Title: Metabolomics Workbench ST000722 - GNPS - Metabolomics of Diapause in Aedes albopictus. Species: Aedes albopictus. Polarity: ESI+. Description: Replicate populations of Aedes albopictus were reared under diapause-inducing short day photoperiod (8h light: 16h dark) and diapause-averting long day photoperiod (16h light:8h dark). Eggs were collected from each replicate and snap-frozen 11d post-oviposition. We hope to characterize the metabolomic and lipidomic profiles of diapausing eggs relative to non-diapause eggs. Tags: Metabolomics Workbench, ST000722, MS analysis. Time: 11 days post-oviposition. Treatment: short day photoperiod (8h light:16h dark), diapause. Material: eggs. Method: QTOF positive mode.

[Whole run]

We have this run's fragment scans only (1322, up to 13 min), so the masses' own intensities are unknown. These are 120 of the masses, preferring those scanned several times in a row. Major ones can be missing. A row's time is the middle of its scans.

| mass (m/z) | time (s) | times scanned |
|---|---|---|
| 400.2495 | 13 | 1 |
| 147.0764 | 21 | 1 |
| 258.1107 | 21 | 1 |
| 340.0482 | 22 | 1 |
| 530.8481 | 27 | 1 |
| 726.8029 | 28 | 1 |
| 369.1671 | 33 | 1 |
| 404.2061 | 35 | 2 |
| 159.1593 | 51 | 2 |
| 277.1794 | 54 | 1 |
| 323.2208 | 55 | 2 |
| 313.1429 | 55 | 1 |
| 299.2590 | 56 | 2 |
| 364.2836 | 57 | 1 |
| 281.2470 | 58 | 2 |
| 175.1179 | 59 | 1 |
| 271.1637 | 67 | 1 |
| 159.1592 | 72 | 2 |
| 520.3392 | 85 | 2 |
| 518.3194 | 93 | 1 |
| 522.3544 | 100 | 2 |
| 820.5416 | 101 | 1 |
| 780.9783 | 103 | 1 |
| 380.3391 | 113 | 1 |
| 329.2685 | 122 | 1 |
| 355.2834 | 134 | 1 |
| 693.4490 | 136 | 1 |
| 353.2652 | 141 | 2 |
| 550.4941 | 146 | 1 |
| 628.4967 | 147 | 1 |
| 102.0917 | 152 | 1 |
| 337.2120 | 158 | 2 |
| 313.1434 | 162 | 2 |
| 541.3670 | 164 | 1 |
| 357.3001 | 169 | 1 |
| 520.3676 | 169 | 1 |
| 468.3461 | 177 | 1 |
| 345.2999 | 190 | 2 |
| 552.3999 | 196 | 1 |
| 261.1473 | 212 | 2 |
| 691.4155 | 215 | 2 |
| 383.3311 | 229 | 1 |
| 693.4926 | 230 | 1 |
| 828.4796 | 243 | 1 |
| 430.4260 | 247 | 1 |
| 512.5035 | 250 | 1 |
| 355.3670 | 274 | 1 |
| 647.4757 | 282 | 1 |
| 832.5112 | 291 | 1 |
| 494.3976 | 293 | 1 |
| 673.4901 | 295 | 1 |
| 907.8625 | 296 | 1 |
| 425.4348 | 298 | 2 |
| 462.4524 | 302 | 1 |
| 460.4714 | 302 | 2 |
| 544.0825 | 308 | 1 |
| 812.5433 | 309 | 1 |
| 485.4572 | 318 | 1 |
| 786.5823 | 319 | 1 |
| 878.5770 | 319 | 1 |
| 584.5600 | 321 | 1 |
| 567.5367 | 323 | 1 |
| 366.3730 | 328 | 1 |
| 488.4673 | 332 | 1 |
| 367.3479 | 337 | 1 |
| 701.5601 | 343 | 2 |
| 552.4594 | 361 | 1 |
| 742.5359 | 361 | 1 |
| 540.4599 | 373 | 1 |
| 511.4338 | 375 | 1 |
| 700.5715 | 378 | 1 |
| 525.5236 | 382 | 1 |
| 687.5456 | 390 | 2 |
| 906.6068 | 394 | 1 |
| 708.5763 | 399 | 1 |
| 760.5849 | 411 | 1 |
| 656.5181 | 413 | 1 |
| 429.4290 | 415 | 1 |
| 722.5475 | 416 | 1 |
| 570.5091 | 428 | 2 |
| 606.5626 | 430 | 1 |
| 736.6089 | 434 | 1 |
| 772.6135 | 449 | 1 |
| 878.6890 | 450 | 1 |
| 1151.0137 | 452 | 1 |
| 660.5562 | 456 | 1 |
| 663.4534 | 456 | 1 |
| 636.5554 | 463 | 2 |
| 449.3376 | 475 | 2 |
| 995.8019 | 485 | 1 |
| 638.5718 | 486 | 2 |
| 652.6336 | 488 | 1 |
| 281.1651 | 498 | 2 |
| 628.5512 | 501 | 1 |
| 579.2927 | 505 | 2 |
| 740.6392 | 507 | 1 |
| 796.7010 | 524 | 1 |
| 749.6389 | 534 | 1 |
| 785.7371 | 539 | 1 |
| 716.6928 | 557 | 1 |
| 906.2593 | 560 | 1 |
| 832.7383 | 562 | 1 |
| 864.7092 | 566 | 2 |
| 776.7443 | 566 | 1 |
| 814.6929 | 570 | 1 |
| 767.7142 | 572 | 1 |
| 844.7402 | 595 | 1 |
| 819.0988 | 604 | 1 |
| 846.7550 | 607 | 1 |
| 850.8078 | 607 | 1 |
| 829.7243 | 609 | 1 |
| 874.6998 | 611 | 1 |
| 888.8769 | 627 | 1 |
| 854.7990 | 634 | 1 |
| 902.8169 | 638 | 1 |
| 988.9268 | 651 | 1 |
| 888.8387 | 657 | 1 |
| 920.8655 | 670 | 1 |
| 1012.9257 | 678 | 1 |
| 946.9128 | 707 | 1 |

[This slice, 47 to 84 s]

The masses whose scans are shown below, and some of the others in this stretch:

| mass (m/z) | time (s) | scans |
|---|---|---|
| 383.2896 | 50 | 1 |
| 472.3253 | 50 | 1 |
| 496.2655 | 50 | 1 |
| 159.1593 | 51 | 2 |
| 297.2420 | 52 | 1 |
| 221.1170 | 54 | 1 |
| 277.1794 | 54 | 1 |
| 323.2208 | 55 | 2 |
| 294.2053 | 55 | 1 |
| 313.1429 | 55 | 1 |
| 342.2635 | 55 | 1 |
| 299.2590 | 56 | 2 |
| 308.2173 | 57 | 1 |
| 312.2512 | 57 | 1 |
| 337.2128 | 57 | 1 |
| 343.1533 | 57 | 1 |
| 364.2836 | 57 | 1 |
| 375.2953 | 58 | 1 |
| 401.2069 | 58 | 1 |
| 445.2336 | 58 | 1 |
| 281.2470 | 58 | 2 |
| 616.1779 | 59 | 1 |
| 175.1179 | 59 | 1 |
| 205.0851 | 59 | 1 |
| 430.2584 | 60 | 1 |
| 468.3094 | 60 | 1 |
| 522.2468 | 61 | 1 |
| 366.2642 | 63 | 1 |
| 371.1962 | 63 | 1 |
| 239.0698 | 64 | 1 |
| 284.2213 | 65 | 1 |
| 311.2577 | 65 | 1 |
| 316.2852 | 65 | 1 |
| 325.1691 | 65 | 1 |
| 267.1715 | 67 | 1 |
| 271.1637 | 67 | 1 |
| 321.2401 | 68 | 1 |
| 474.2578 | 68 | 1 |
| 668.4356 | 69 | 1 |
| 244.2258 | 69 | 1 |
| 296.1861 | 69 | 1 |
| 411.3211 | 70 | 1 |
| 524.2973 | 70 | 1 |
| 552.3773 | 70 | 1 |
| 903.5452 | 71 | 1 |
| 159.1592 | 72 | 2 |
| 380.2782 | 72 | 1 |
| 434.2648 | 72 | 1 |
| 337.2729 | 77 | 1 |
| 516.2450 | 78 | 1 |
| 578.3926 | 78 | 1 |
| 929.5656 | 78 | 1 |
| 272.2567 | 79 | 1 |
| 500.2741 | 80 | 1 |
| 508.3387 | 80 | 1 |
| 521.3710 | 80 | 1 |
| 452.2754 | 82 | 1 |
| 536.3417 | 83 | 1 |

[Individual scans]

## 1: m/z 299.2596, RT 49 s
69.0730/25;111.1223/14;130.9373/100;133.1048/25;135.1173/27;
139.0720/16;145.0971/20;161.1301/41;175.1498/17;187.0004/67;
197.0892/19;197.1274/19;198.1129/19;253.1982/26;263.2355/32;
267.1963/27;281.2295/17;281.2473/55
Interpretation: Unassigned.

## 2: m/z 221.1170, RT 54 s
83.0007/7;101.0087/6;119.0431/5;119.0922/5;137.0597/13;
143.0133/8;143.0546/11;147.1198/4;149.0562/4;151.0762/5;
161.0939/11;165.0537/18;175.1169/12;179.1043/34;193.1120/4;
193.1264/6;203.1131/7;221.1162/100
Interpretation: Ion formula probably C13H17O3+. The call may need more than this one scan.

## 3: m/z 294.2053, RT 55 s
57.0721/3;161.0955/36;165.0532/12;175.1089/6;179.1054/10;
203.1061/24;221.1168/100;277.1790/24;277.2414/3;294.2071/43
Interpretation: The ion is C17H28NO3+. Confidence 1.00.
Fragment ions: 294.2071 = C17H28NO3+ precursor; 277.1790 = C17H25O3+; 221.1168 = C13H17O3+; 179.1054 = C11H15O2+; 161.0955 = C11H13O+

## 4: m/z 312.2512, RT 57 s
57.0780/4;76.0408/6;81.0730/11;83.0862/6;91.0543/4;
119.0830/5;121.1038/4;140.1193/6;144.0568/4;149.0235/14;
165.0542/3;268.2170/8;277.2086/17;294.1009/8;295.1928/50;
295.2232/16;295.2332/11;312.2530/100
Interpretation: Neutral losses: NH3 to 295.2232. By mass alone: 91.0543 C7H7+, 83.0862 C6H11+.

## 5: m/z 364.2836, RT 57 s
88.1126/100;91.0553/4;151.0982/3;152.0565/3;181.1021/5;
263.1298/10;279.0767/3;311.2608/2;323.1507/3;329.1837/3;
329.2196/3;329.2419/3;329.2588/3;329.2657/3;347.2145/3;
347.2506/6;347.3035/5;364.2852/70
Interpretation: Ion formula probably C22H38NO3+. Confidence 0.80.
Fragment ions: 364.2852 = C22H38NO3+ precursor; 88.1126 = C5H14N+

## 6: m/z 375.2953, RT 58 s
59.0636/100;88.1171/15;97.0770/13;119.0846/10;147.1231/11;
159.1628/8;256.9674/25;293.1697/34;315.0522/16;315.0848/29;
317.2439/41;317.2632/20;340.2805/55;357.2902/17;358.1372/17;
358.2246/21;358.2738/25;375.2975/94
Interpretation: By mass alone: 147.1231 C5H15N4O+, 119.0846 C9H11+.

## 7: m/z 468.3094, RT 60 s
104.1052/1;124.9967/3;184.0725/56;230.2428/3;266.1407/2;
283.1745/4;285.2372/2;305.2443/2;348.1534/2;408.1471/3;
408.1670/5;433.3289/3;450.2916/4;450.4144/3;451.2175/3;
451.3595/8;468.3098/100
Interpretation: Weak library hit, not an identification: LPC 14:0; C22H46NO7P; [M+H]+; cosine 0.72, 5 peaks.

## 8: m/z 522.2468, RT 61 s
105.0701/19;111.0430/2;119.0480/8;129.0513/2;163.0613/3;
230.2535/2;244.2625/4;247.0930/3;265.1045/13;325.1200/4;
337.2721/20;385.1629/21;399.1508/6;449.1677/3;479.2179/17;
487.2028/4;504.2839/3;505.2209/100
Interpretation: Neutral losses: NH3 to 505.2209. By mass alone: 105.0701 C8H9+. Tentative formulas, best first: C26H40N3O4S2+, score 0.10.

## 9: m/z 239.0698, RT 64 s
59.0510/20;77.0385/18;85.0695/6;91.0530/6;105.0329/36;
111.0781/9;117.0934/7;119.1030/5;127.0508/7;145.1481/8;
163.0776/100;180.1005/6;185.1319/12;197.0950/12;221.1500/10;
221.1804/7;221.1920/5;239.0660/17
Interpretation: Ion formula probably C15H11O3+. The call may need more than this one scan.

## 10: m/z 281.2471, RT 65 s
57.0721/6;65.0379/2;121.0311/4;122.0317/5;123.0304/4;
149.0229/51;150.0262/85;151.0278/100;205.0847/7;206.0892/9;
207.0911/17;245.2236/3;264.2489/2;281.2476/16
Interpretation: Ion formula probably C18H33O2+. The call may need more than this one scan. Some main peaks are unassigned, so the spectrum may be mixed.

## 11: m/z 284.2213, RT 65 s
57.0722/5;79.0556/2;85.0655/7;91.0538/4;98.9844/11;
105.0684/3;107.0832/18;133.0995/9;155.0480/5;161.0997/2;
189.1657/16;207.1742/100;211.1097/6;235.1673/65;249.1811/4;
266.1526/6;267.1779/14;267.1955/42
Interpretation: Neutral losses: NH3 to 267.1955. By mass alone: 85.0655 C5H9O+.

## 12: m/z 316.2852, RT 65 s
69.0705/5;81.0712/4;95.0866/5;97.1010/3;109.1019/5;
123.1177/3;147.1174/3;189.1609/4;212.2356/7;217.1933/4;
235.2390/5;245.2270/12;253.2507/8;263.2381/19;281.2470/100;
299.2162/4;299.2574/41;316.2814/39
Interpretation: Level 3: related to the [M+NH4]+ ion of Nephromopsic acid, CCCCCCCCCCCCCC1OC(=O)C(C)C1C(=O)O, with -CO (-27.9949 Da). (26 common, 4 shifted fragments) Likely C18H34O3, observed as [M+NH4]+. Treat the relationship as a lead only.
Fragment ions: 316.2814 = C18H38NO3+ precursor; 299.2574 = C18H35O3+; 281.2470 = C18H33O2+; 263.2381 = C18H31O+; 253.2507 = C17H33O+; 245.2270 = C18H29+; 147.1174 = C11H15+; 109.1019 = C8H13+; 97.1010 = C7H13+; 69.0705 = C5H9+

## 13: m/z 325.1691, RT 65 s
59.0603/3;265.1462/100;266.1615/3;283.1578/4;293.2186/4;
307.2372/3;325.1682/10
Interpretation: Neutral losses: C2H4O2 to 265.1462. Tentative formulas, best first: C15H25N4O2S+, score 0.15.

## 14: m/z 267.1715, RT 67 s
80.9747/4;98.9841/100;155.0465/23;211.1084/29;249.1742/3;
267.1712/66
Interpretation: C12H27O4P, seen as [M+H]+; assigned to Tributyl phosphate, CCCCOP(=O)(OCCCC)OCCCC. Confidence 0.92.
Structure candidates for C12H27O4P [M+H]+, most likely first: Tributyl phosphate, CCCCOP(=O)(OCCCC)OCCCC, p=92%; other, p=8%
Fragment ions: 267.1712 = C12H28O4P+ precursor; 211.1084 = C8H20O4P+ from *OP(=O)(OCCCC)OCCCC; 155.0465 = C4H12O4P+; 98.9841 = H4O4P+

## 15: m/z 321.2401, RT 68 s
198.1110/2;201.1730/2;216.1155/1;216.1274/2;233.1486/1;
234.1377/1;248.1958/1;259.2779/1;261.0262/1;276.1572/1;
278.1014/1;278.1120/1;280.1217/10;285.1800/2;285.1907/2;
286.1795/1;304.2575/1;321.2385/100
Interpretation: Comes out with scan 12, and together they fit one molecule, C18H34O3, as [M+NH4]+ there and [M+Na]+ here. That would make the ion C18H34NaO3+.

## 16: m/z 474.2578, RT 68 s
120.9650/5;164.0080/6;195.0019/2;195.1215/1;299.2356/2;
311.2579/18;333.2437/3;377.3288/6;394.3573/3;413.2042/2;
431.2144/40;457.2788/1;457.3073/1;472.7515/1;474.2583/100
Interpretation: A weak lead: LPE 16:1, C21H42NO7P, [M+Na]+. Confidence 0.50.
Fragment ions: 474.2583 = C21H42NNaO7P+ precursor; 431.2144 = C19H37NaO7P+; 413.2042 = C19H35NaO6P+; 311.2579 = C19H35O3+; 195.0019 = C3H9NaO6P+; 164.0080 = C2H8NNaO4P+

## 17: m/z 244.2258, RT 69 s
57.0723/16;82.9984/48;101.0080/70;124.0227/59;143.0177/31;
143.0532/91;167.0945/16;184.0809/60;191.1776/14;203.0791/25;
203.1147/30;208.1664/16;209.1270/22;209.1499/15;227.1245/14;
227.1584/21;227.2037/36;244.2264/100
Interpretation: No annotation.

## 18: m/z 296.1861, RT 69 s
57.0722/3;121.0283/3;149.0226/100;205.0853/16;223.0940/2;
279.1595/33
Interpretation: Neutral losses: NH3 to 279.1595. Tentative formulas, best first: C16H26NO4+, score 0.87. Assuming C16H26NO4+: assigned product ions: 279.1595 C16H23O4+, 149.0226 C8H5O3+.

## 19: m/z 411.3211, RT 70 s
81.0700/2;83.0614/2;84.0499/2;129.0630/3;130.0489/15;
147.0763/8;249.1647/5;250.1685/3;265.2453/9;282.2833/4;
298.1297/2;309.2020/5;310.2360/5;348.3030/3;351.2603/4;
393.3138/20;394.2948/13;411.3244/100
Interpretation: Neutral losses: NH3 to 394.2948. By mass alone: 130.0489 C5H8NO3+, 81.0700 C6H9+.

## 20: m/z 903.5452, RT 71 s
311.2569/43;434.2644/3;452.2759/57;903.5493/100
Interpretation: Comes out with scan 16, and together they fit one molecule, C21H42NO7P, as [M+Na]+ there and [2M+H]+ here. Probably LPE 16:1, C21H42NO7P, as [2M+H]+. Another ion of the same compound would help confirm this. Confidence 0.80.
Fragment ions: 903.5493 = C42H85N2O14P2+ precursor; 452.2759 = C21H43NO7P+; 434.2644 = C21H41NO6P+; 311.2569 = C19H35O3+

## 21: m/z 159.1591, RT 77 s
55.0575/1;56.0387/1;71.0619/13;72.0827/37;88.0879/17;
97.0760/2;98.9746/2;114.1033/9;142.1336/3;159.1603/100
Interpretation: Likely formula C7H18N4 ([M+H]+, ion C7H19N4+).

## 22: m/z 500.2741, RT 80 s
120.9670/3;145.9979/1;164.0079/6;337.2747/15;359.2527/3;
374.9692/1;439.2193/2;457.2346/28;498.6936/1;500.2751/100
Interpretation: Lipid LPE 18:2 (C23H44NO7P, [M+Na]+); chains and positions are not fixed. Confidence 0.96.
Fragment ions: 500.2751 = C23H44NNaO7P+ precursor; 457.2346 = C21H39NaO7P+; 439.2193 = C21H37NaO6P+; 337.2747 = C21H37O3+; 164.0079 = C2H8NNaO4P+

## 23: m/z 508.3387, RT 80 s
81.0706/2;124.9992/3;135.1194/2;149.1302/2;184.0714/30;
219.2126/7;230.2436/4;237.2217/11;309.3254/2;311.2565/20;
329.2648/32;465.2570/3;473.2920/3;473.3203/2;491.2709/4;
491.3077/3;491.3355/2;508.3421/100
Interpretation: Ion formula probably C25H51NO7P+.

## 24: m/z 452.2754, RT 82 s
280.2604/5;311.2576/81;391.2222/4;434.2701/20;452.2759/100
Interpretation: Fragments are those of a lysophosphatidylethanolamine. Mass fits LPE 16:1, C21H42NO7P, as [M+H]+.
Fragment ions: 452.2759 = C21H43NO7P+ precursor; 391.2222 = C19H36O6P+; 311.2576 = C19H35O3+

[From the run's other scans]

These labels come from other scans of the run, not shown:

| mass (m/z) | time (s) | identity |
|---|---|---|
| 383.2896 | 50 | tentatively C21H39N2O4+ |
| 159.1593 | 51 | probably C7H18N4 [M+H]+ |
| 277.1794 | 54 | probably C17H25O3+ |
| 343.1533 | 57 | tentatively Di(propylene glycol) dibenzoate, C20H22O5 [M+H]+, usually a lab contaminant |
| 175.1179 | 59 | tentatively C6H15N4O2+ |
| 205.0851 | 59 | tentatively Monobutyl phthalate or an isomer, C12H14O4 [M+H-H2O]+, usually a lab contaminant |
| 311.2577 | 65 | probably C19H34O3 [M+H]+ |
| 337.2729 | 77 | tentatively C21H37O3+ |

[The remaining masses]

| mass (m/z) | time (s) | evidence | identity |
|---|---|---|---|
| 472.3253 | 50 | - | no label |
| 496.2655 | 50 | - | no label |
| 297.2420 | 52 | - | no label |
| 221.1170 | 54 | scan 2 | tentatively C13H17O3+ |
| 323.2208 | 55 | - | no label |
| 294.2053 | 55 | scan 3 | C17H28NO3+ |
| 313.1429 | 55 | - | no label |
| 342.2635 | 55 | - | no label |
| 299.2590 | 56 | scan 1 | no label |
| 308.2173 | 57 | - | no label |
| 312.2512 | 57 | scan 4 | no label |
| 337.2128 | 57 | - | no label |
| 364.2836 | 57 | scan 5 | tentatively C22H38NO3+ |
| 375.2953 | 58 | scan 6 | no label |
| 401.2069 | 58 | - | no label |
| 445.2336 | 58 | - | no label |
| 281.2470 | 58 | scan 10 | tentatively C18H33O2+ (the spectrum may be mixed) |
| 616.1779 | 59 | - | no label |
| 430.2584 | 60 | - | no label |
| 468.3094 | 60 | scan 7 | no label |
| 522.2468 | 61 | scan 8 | no label |
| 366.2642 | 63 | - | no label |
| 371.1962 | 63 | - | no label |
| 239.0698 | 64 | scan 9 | tentatively C15H11O3+ |
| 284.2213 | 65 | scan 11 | no label |
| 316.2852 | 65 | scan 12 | probably C18H34O3 [M+NH4]+ |
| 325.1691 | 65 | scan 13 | no label |
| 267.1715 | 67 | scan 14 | Tributyl phosphate, C12H27O4P [M+H]+, usually a lab contaminant |
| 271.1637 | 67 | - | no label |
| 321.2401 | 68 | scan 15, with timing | probably [M+Na]+ of the molecule that gives 316.2852 (C18H34O3) |
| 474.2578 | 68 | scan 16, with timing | probably [M+Na]+ of the molecule that gives 903.5452 (likely LPE 16:1) |
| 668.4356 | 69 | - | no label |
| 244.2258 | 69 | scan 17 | no label |
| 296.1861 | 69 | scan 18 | no label |
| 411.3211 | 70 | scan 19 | no label |
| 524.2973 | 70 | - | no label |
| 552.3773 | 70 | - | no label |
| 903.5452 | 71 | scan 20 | likely LPE 16:1, C21H42NO7P [2M+H]+ |
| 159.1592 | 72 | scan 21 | probably C7H18N4 [M+H]+ |
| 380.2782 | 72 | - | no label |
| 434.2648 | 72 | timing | probably [M+H-H2O]+ of the molecule that gives 903.5452 (likely LPE 16:1) |
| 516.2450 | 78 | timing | probably [M+K]+ of the molecule that gives 500.2741 (LPE 18:2) |
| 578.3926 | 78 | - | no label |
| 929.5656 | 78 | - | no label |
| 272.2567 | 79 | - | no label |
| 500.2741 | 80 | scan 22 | LPE 18:2, C23H44NO7P [M+Na]+ |
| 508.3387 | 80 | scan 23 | tentatively C25H51NO7P+ |
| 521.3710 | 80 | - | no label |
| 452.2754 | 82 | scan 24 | LPE 16:1, C21H42NO7P [M+H]+ |
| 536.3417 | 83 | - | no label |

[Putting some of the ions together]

- At 65 s, 2 masses probably come from one molecule, C18H34O3: 316.2852 [M+NH4]+ and 321.2401 [M+Na]+.
- At 71 s, 3 masses probably come from one molecule, likely LPE 16:1 (C21H42NO7P): 903.5452 [2M+H]+, 474.2578 [M+Na]+ and 434.2648 [M+H-H2O]+.
- At 80 s, 2 masses probably come from one molecule, LPE 18:2 (C23H44NO7P): 500.2741 [M+Na]+ and 516.2450 [M+K]+.